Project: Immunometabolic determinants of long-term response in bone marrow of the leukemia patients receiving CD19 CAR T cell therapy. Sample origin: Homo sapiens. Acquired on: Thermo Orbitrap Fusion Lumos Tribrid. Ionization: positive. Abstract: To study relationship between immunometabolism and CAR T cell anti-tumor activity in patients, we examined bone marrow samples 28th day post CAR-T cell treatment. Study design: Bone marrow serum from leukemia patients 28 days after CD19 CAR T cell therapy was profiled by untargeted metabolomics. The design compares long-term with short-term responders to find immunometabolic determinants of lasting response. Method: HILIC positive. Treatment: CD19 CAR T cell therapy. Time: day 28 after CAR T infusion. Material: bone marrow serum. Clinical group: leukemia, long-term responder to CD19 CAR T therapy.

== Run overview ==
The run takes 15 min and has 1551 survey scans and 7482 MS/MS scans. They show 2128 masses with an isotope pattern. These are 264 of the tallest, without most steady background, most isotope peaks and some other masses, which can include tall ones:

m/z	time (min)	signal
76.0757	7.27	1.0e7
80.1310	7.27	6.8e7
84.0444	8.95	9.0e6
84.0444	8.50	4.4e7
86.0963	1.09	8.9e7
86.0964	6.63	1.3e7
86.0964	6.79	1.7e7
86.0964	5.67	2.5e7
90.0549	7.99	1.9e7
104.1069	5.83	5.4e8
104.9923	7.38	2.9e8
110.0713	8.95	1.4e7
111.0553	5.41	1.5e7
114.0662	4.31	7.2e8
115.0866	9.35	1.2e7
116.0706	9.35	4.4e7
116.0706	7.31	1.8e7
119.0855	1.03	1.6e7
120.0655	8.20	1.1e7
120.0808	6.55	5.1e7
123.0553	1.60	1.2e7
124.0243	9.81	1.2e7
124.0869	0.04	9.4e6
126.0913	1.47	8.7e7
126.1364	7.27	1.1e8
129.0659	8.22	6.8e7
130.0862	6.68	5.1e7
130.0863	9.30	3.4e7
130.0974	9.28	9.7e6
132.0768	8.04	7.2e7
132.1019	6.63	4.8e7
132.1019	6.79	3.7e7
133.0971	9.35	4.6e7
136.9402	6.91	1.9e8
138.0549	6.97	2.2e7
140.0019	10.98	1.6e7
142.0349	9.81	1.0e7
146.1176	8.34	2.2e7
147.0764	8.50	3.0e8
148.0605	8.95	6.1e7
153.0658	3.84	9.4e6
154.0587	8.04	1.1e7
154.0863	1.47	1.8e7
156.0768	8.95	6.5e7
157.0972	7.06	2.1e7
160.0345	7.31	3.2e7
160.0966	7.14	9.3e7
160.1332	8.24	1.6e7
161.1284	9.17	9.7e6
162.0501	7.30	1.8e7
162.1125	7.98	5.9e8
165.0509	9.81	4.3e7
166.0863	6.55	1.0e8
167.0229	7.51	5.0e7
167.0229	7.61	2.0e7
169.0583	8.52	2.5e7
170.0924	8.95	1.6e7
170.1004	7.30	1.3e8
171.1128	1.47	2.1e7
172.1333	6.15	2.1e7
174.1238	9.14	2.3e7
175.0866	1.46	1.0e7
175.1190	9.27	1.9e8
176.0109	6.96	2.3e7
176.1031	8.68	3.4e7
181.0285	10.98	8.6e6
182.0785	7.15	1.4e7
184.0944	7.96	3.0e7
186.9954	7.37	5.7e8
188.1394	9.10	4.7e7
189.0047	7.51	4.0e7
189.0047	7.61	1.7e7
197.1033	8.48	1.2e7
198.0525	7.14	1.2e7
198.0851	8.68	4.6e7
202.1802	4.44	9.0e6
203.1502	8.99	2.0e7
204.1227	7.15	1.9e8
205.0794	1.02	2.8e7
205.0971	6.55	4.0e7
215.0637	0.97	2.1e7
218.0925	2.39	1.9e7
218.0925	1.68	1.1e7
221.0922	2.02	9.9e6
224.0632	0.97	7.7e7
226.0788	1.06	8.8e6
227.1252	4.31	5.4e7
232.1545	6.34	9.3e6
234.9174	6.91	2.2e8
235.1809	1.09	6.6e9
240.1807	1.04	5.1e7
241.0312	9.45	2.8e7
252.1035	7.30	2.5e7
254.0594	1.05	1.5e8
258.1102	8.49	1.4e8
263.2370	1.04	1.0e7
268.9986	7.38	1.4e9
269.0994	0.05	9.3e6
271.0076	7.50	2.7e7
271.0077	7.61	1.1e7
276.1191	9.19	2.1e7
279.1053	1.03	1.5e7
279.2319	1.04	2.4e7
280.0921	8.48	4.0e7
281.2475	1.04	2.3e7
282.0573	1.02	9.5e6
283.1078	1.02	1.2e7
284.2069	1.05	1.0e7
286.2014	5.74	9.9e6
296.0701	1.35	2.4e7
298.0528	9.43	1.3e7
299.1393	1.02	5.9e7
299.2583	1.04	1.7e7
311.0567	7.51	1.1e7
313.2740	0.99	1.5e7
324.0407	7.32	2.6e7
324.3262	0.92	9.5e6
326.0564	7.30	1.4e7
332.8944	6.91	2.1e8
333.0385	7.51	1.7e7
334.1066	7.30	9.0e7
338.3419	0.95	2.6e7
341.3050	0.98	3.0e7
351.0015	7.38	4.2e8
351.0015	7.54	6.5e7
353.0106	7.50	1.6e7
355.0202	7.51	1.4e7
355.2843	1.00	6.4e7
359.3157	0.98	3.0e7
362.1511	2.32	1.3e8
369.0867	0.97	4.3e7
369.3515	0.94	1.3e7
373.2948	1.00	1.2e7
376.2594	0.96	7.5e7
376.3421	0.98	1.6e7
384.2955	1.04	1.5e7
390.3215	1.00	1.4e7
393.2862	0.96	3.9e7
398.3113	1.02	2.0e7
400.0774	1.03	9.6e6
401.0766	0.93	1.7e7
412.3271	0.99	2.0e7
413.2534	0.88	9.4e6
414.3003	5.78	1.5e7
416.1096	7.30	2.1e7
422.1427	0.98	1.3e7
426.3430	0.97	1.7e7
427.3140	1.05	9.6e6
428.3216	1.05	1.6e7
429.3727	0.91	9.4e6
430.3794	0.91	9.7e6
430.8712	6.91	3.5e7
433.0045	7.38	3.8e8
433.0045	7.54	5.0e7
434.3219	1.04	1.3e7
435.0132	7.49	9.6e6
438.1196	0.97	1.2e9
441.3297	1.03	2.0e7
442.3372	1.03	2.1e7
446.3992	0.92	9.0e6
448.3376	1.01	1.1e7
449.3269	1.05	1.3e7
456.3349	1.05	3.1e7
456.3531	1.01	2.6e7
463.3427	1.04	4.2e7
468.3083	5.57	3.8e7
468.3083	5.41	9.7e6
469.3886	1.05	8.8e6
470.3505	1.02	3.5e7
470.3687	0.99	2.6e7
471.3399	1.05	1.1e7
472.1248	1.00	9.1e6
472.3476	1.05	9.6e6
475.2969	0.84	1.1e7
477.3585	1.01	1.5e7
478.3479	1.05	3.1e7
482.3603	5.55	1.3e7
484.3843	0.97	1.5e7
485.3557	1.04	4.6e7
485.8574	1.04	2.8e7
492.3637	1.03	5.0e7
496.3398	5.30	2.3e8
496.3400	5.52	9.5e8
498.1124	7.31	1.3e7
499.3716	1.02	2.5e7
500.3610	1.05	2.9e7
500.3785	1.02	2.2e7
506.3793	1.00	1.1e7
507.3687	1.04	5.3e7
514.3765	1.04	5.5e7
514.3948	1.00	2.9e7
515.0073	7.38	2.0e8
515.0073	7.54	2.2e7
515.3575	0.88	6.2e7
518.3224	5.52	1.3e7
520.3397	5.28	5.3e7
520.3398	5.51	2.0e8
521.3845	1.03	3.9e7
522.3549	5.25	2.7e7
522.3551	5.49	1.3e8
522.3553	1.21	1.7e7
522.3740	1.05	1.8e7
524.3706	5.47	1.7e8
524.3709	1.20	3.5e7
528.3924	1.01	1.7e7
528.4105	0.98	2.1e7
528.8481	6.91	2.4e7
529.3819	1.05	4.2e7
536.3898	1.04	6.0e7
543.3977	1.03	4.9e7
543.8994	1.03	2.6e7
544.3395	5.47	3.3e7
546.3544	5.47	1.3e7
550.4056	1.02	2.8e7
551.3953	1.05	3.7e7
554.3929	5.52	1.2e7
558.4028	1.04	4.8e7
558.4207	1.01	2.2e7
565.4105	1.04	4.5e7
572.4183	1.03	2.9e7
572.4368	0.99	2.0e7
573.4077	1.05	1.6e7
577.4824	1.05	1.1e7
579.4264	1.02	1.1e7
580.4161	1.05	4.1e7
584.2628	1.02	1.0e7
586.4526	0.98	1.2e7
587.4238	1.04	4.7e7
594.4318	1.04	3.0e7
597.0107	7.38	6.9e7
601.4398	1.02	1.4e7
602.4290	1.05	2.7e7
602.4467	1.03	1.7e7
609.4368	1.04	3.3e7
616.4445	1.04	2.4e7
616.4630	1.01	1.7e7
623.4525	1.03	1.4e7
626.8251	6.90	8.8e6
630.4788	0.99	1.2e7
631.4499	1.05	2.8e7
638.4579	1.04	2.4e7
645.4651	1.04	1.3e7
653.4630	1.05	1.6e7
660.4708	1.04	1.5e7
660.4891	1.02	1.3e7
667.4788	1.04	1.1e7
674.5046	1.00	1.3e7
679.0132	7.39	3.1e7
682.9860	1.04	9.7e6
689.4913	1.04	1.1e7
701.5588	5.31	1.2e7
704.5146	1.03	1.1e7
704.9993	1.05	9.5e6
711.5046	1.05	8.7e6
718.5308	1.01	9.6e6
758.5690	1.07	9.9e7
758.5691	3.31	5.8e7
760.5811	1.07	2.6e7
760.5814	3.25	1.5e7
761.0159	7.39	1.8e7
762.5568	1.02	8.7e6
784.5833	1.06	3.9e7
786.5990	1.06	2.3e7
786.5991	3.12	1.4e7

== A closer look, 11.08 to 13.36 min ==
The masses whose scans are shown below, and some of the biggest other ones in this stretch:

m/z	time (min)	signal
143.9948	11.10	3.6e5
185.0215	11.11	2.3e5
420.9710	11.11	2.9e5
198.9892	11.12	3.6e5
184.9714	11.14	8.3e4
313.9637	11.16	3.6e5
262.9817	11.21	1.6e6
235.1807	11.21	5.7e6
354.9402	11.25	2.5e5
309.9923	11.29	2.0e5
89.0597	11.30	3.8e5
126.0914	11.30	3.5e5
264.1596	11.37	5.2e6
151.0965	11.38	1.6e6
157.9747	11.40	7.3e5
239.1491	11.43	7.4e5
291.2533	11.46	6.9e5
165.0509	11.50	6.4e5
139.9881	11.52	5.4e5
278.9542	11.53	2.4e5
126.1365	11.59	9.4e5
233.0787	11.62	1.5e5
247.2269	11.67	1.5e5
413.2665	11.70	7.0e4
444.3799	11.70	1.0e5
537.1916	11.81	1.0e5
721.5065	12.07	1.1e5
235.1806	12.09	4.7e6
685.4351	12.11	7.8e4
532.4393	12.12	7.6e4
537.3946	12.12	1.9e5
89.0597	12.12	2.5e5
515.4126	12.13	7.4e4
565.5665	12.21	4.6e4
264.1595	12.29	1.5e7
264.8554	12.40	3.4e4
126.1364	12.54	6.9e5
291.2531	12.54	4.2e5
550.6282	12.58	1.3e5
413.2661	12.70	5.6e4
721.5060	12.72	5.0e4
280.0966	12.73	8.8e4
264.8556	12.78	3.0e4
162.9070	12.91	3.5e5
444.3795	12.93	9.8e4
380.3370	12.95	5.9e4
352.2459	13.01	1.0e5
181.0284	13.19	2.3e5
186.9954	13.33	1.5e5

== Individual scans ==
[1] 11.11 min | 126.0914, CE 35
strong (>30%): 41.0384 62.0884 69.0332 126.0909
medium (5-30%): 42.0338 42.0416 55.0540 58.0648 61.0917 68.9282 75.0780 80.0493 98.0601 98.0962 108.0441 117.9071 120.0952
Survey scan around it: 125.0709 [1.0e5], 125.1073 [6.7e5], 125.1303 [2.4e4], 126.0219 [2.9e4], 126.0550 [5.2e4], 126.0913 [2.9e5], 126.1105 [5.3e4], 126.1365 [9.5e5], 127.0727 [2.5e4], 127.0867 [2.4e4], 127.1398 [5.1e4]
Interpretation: The ion is C7H12NO+. Estimated probability 0.96.
Candidates for C7H13NO2 [M+H-H2O]+, with the chance of each: N-(2-Hydroxypropyl)methacrylamide, C=C(C)C(=O)NCC(C)O (0.27); not listed (0.73)
Peaks: 41.0384 = C3H5+; 42.0338 = C2H4N+; 55.0540 = C4H7+; 58.0648 = C3H8N+; 69.0332 = C4H5O+; 80.0493 = C5H6N+; 98.0601 = C5H8NO+; 98.0962 = C6H12N+; 126.0909 = C7H12NO+ (precursor)

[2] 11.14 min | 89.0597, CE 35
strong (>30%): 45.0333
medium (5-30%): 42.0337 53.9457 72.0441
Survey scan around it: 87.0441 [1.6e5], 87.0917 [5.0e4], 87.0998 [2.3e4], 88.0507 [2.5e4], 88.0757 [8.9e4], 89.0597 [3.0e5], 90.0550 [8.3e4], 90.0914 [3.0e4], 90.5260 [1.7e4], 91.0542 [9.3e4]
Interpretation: The ion is C4H9O2+. Possibly formed in the source. Estimated probability 1.00.
Peaks: 45.0333 = C2H5O+

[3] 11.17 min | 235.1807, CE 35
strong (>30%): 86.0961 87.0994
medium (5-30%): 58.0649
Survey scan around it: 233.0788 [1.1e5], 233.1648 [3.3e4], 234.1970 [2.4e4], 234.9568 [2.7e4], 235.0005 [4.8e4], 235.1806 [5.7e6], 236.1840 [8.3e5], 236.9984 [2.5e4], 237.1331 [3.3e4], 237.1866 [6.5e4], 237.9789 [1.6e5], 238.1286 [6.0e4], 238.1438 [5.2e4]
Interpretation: Ion C14H23N2O+, likely [M+H]+ of C14H22N2O; structure open. Estimated probability 0.99. Class: Benzene and substituted derivatives.
Peaks: 58.0649 = C3H8N+; 86.0961 = C5H12N+

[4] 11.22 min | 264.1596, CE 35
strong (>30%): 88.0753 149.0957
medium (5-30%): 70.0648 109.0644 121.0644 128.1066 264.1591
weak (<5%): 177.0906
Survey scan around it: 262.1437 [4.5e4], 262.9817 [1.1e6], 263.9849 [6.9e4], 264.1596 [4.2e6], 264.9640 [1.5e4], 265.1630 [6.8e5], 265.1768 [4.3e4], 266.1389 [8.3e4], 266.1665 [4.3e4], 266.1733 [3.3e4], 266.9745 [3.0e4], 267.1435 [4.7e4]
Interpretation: The ion is C15H22NO3+. Estimated probability 1.00. Class: Organooxygen compounds.
Peaks: 70.0648 = C4H8N+; 88.0753 = C4H10NO+; 109.0644 = C7H9O+; 121.0644 = C8H9O+; 128.1066 = C7H14NO+; 149.0957 = C10H13O+; 264.1591 = C15H22NO3+ (precursor)

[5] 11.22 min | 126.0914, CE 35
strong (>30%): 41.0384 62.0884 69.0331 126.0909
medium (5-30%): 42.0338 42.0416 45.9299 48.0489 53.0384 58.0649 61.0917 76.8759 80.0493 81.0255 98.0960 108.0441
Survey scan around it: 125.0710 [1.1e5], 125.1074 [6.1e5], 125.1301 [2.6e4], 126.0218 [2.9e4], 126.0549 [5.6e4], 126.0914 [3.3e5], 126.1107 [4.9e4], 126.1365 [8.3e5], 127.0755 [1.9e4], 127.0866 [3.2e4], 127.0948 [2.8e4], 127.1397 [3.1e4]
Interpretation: The ion is C7H12NO+. Estimated probability 0.96.
Candidates for C7H13NO2 [M+H-H2O]+, with the chance of each: N-(2-Hydroxypropyl)methacrylamide, C=C(C)C(=O)NCC(C)O (0.27); not listed (0.73)
Peaks: 41.0384 = C3H5+; 42.0338 = C2H4N+; 53.0384 = C4H5+; 58.0649 = C3H8N+; 69.0331 = C4H5O+; 80.0493 = C5H6N+; 98.0960 = C6H12N+; 126.0909 = C7H12NO+ (precursor)

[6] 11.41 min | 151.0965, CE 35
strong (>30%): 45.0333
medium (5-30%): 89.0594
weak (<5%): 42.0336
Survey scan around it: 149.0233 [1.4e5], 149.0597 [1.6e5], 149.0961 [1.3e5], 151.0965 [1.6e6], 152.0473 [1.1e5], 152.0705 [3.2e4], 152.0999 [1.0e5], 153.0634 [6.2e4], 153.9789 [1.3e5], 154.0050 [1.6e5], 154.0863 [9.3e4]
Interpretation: Likely Triethylene glycol, OCCOCCOCCO (C6H14O4, [M+H]+). Estimated probability 0.77. Class: Organooxygen compounds.
Candidates for C6H14O4 [M+H]+, with the chance of each: Triethylene glycol, OCCOCCOCCO (0.77); not listed (0.23)
Peaks: 45.0333 = C2H5O+; 89.0594 = C4H9O2+ (piece *CCOCCO)

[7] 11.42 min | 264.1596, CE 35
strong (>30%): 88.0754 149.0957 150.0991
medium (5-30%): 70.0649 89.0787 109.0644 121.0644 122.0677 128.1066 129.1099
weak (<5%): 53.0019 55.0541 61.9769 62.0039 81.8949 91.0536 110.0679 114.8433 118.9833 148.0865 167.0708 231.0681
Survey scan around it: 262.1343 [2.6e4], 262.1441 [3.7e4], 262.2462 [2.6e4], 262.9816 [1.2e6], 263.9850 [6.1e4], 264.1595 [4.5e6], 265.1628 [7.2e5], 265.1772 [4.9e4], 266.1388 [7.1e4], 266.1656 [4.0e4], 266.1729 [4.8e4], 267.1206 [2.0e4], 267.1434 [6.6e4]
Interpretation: Ion C15H22NO3+, likely [M+H]+ of C15H21NO3; structure open. Much of the strong signal is not assigned to this ion.

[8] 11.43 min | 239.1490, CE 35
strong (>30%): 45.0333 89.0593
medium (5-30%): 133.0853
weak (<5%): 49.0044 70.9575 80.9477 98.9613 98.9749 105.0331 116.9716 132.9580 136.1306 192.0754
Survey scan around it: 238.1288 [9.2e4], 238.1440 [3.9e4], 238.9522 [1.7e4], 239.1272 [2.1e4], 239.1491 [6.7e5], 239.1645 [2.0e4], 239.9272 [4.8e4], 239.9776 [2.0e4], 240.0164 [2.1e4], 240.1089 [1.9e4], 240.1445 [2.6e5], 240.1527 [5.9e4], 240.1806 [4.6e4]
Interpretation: Likely pentaethylene glycol, OCCOCCOCCOCCOCCO or a close isomer (C10H22O6, [M+H]+). Estimated probability 0.79. Class: Organooxygen compounds.
Candidates for C10H22O6 [M+H]+, with the chance of each: pentaethylene glycol, OCCOCCOCCOCCOCCO (0.48); not listed (0.52)
Peaks: 45.0333 = C2H5O+; 89.0593 = C4H9O2+; 133.0853 = C6H13O3+

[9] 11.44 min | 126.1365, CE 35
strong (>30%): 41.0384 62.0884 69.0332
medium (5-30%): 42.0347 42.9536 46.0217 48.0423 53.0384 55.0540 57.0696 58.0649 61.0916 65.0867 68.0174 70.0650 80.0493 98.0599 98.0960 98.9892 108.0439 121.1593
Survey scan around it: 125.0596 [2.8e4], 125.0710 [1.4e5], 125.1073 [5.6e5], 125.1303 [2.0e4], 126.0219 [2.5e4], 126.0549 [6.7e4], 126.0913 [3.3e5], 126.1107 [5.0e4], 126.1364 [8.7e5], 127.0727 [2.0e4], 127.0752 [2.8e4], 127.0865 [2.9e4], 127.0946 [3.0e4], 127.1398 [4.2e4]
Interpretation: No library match. Formula: undetermined.

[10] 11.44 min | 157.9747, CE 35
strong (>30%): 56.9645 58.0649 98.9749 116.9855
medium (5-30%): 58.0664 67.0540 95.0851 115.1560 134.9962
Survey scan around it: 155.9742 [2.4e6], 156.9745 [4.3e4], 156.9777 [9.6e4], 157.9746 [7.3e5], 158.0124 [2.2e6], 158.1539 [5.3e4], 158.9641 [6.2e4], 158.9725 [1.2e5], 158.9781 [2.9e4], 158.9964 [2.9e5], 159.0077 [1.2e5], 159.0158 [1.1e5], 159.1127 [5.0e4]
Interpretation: Likely inorganic or metal-containing ion. Estimated probability 0.80. The spectrum may be mixed.

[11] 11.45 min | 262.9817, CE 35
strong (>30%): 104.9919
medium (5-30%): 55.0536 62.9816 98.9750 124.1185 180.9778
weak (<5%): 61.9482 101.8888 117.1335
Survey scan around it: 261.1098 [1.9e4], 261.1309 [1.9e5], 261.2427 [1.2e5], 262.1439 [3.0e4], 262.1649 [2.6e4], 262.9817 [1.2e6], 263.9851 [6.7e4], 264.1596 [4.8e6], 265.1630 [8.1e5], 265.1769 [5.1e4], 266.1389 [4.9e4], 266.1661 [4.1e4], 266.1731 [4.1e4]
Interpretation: Likely inorganic or metal-containing ion. A better scan would help confirm this. Estimated probability 0.78.

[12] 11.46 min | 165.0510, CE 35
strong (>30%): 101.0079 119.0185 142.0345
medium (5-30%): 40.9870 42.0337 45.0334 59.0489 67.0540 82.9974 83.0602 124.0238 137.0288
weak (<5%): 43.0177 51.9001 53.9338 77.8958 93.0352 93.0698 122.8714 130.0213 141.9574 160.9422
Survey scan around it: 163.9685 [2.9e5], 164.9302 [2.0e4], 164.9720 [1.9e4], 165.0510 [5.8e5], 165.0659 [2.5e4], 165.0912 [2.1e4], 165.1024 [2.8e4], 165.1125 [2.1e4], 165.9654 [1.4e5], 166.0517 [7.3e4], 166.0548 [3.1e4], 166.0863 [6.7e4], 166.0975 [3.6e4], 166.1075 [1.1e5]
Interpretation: Likely magnesium adduct ion: MgC6H9N2O2+. Estimated probability 0.65.

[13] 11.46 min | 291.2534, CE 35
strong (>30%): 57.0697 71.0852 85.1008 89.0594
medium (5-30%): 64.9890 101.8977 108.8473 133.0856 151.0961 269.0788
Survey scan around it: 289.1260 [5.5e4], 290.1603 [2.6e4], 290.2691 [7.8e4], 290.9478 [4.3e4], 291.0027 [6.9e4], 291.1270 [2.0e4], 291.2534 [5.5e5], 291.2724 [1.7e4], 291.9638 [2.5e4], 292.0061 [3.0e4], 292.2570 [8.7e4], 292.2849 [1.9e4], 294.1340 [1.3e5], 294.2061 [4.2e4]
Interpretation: Likely 2-[2-(2-decoxyethoxy)ethoxy]ethanol, CCCCCCCCCCOCCOCCOCCO or a close isomer (C16H34O4, [M+H]+). Estimated probability 0.72. Class: Organooxygen compounds.
Peaks: 57.0697 = C4H9+; 71.0852 = C5H11+; 85.1008 = C6H13+; 151.0961 = C6H15O4+

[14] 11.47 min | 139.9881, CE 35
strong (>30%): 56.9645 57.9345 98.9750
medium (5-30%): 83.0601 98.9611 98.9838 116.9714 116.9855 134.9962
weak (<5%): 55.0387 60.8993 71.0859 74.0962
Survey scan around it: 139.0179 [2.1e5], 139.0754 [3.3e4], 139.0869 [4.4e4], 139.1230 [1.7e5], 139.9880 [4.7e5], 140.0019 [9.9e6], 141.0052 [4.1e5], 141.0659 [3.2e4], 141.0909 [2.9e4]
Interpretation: Likely inorganic or metal-containing ion. Estimated probability 0.80. The spectrum may be mixed.

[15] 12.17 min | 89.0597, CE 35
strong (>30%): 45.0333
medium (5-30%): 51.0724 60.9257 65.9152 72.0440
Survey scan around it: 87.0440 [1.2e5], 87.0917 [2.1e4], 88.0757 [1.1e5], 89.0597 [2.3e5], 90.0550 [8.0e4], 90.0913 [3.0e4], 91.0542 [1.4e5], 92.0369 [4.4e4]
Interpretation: The ion is C4H9O2+. Possibly formed in the source. Estimated probability 0.99.
Peaks: 45.0333 = C2H5O+

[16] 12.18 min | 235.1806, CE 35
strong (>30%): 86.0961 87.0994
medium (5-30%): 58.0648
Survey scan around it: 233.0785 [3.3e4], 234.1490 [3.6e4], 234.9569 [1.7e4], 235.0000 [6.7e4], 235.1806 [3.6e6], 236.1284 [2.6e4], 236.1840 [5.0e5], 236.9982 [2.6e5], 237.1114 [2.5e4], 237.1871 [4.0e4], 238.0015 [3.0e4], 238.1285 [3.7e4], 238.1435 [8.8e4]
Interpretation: Ion C14H23N2O+, likely [M+H]+ of C14H22N2O; structure open. Estimated probability 0.99. Class: Benzene and substituted derivatives.
Peaks: 58.0648 = C3H8N+; 86.0961 = C5H12N+

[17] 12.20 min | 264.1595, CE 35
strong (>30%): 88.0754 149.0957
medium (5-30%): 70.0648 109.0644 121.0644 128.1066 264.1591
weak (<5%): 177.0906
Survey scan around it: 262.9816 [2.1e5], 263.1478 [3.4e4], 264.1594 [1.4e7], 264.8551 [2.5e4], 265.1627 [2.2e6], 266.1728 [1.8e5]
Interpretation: The ion is C15H22NO3+. Estimated probability 1.00. Class: Organooxygen compounds.
Peaks: 70.0648 = C4H8N+; 88.0754 = C4H10NO+; 109.0644 = C7H9O+; 121.0644 = C8H9O+; 128.1066 = C7H14NO+; 149.0957 = C10H13O+; 264.1591 = C15H22NO3+ (precursor)

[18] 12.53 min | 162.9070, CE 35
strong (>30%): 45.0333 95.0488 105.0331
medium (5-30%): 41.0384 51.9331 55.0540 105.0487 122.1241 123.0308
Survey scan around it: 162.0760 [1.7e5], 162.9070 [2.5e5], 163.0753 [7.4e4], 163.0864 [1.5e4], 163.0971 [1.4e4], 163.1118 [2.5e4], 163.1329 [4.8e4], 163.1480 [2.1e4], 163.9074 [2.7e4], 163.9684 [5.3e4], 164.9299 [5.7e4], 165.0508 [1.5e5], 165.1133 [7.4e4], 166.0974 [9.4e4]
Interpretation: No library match. Formula: undetermined.

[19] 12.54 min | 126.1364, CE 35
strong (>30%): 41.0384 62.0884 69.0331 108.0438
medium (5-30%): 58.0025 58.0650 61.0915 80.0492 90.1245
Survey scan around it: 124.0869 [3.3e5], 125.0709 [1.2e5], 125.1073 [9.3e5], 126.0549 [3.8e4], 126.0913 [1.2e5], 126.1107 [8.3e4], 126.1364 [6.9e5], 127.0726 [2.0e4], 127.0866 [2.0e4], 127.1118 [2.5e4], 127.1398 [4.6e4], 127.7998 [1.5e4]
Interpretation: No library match. Formula: undetermined.

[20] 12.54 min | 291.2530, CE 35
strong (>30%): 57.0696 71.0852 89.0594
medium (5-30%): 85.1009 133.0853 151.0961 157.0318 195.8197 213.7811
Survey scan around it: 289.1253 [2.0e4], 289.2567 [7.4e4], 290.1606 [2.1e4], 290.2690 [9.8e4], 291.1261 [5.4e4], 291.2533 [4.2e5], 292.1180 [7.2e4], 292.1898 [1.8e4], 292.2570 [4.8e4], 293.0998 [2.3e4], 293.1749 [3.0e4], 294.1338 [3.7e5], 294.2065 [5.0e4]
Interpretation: Likely 2-[2-(2-decoxyethoxy)ethoxy]ethanol, CCCCCCCCCCOCCOCCOCCO or a close isomer (C16H34O4, [M+H]+). Estimated probability 0.72. Class: Organooxygen compounds.
Peaks: 57.0696 = C4H9+; 71.0852 = C5H11+; 85.1009 = C6H13+; 151.0961 = C6H15O4+

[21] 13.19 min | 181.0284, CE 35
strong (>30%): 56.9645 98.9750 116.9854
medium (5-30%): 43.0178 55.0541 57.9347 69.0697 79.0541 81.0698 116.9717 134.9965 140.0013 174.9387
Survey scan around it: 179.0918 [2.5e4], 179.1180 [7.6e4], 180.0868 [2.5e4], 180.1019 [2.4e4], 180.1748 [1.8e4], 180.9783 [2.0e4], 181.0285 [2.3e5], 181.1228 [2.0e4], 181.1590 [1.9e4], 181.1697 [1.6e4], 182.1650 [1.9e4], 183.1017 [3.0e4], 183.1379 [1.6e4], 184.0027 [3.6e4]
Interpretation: Likely inorganic or metal-containing ion. Estimated probability 0.80.

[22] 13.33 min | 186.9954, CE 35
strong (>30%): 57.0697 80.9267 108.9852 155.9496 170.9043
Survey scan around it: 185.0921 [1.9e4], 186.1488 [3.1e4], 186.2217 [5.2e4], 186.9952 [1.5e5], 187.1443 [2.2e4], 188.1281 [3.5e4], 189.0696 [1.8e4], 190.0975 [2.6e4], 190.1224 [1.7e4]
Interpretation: Likely inorganic or metal-containing ion. Estimated probability 0.65.

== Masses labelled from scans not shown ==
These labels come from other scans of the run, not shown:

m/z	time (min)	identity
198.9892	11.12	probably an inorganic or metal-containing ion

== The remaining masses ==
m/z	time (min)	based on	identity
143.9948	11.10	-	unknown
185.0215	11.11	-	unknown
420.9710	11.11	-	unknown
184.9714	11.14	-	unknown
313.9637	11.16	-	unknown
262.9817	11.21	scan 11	probably an inorganic or metal-containing ion
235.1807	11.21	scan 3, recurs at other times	probably C14H22N2O [M+H]+ (perhaps background, or a peak's tail)
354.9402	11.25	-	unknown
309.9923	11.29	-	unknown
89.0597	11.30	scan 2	C4H9O2+
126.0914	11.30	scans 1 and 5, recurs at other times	C7H12NO+ (perhaps background, or a peak's tail)
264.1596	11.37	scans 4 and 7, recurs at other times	probably C15H21NO3 [M+H]+ (the spectrum may be mixed) (perhaps background, or a peak's tail)
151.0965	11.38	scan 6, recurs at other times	likely Triethylene glycol, C6H14O4 [M+H]+, usually a lab contaminant (perhaps background, or a peak's tail)
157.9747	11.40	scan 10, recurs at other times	probably an inorganic or metal-containing ion (perhaps background, or a peak's tail)
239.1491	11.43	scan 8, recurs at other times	likely pentaethylene glycol or an isomer, C10H22O6 [M+H]+, usually a lab contaminant (perhaps background, or a peak's tail)
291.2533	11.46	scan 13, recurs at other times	likely 2-[2-(2-decoxyethoxy)ethoxy]ethanol or an isomer, C16H34O4 [M+H]+, usually a lab contaminant (perhaps background, or a peak's tail)
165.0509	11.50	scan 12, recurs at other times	probably a magnesium adduct ion (perhaps background, or a peak's tail)
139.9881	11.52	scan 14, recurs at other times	probably an inorganic or metal-containing ion (perhaps background, or a peak's tail)
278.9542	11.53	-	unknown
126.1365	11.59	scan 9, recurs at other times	unknown (perhaps background, or a peak's tail)
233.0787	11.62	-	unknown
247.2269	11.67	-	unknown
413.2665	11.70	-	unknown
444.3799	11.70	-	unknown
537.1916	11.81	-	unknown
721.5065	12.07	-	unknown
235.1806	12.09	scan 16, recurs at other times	probably C14H22N2O [M+H]+ (perhaps background, or a peak's tail)
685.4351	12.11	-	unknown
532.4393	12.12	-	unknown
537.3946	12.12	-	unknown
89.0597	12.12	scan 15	C4H9O2+
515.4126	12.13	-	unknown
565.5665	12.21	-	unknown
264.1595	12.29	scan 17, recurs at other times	C15H22NO3+ (perhaps background, or a peak's tail)
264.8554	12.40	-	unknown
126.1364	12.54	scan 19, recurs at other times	unknown (perhaps background, or a peak's tail)
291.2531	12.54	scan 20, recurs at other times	likely 2-[2-(2-decoxyethoxy)ethoxy]ethanol or an isomer, C16H34O4 [M+H]+, usually a lab contaminant (perhaps background, or a peak's tail)
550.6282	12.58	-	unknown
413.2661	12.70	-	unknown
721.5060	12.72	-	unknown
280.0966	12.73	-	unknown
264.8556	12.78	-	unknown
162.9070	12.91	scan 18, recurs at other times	unknown (perhaps background, or a peak's tail)
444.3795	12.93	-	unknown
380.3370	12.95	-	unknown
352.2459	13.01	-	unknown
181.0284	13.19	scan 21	probably an inorganic or metal-containing ion
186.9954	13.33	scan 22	probably an inorganic or metal-containing ion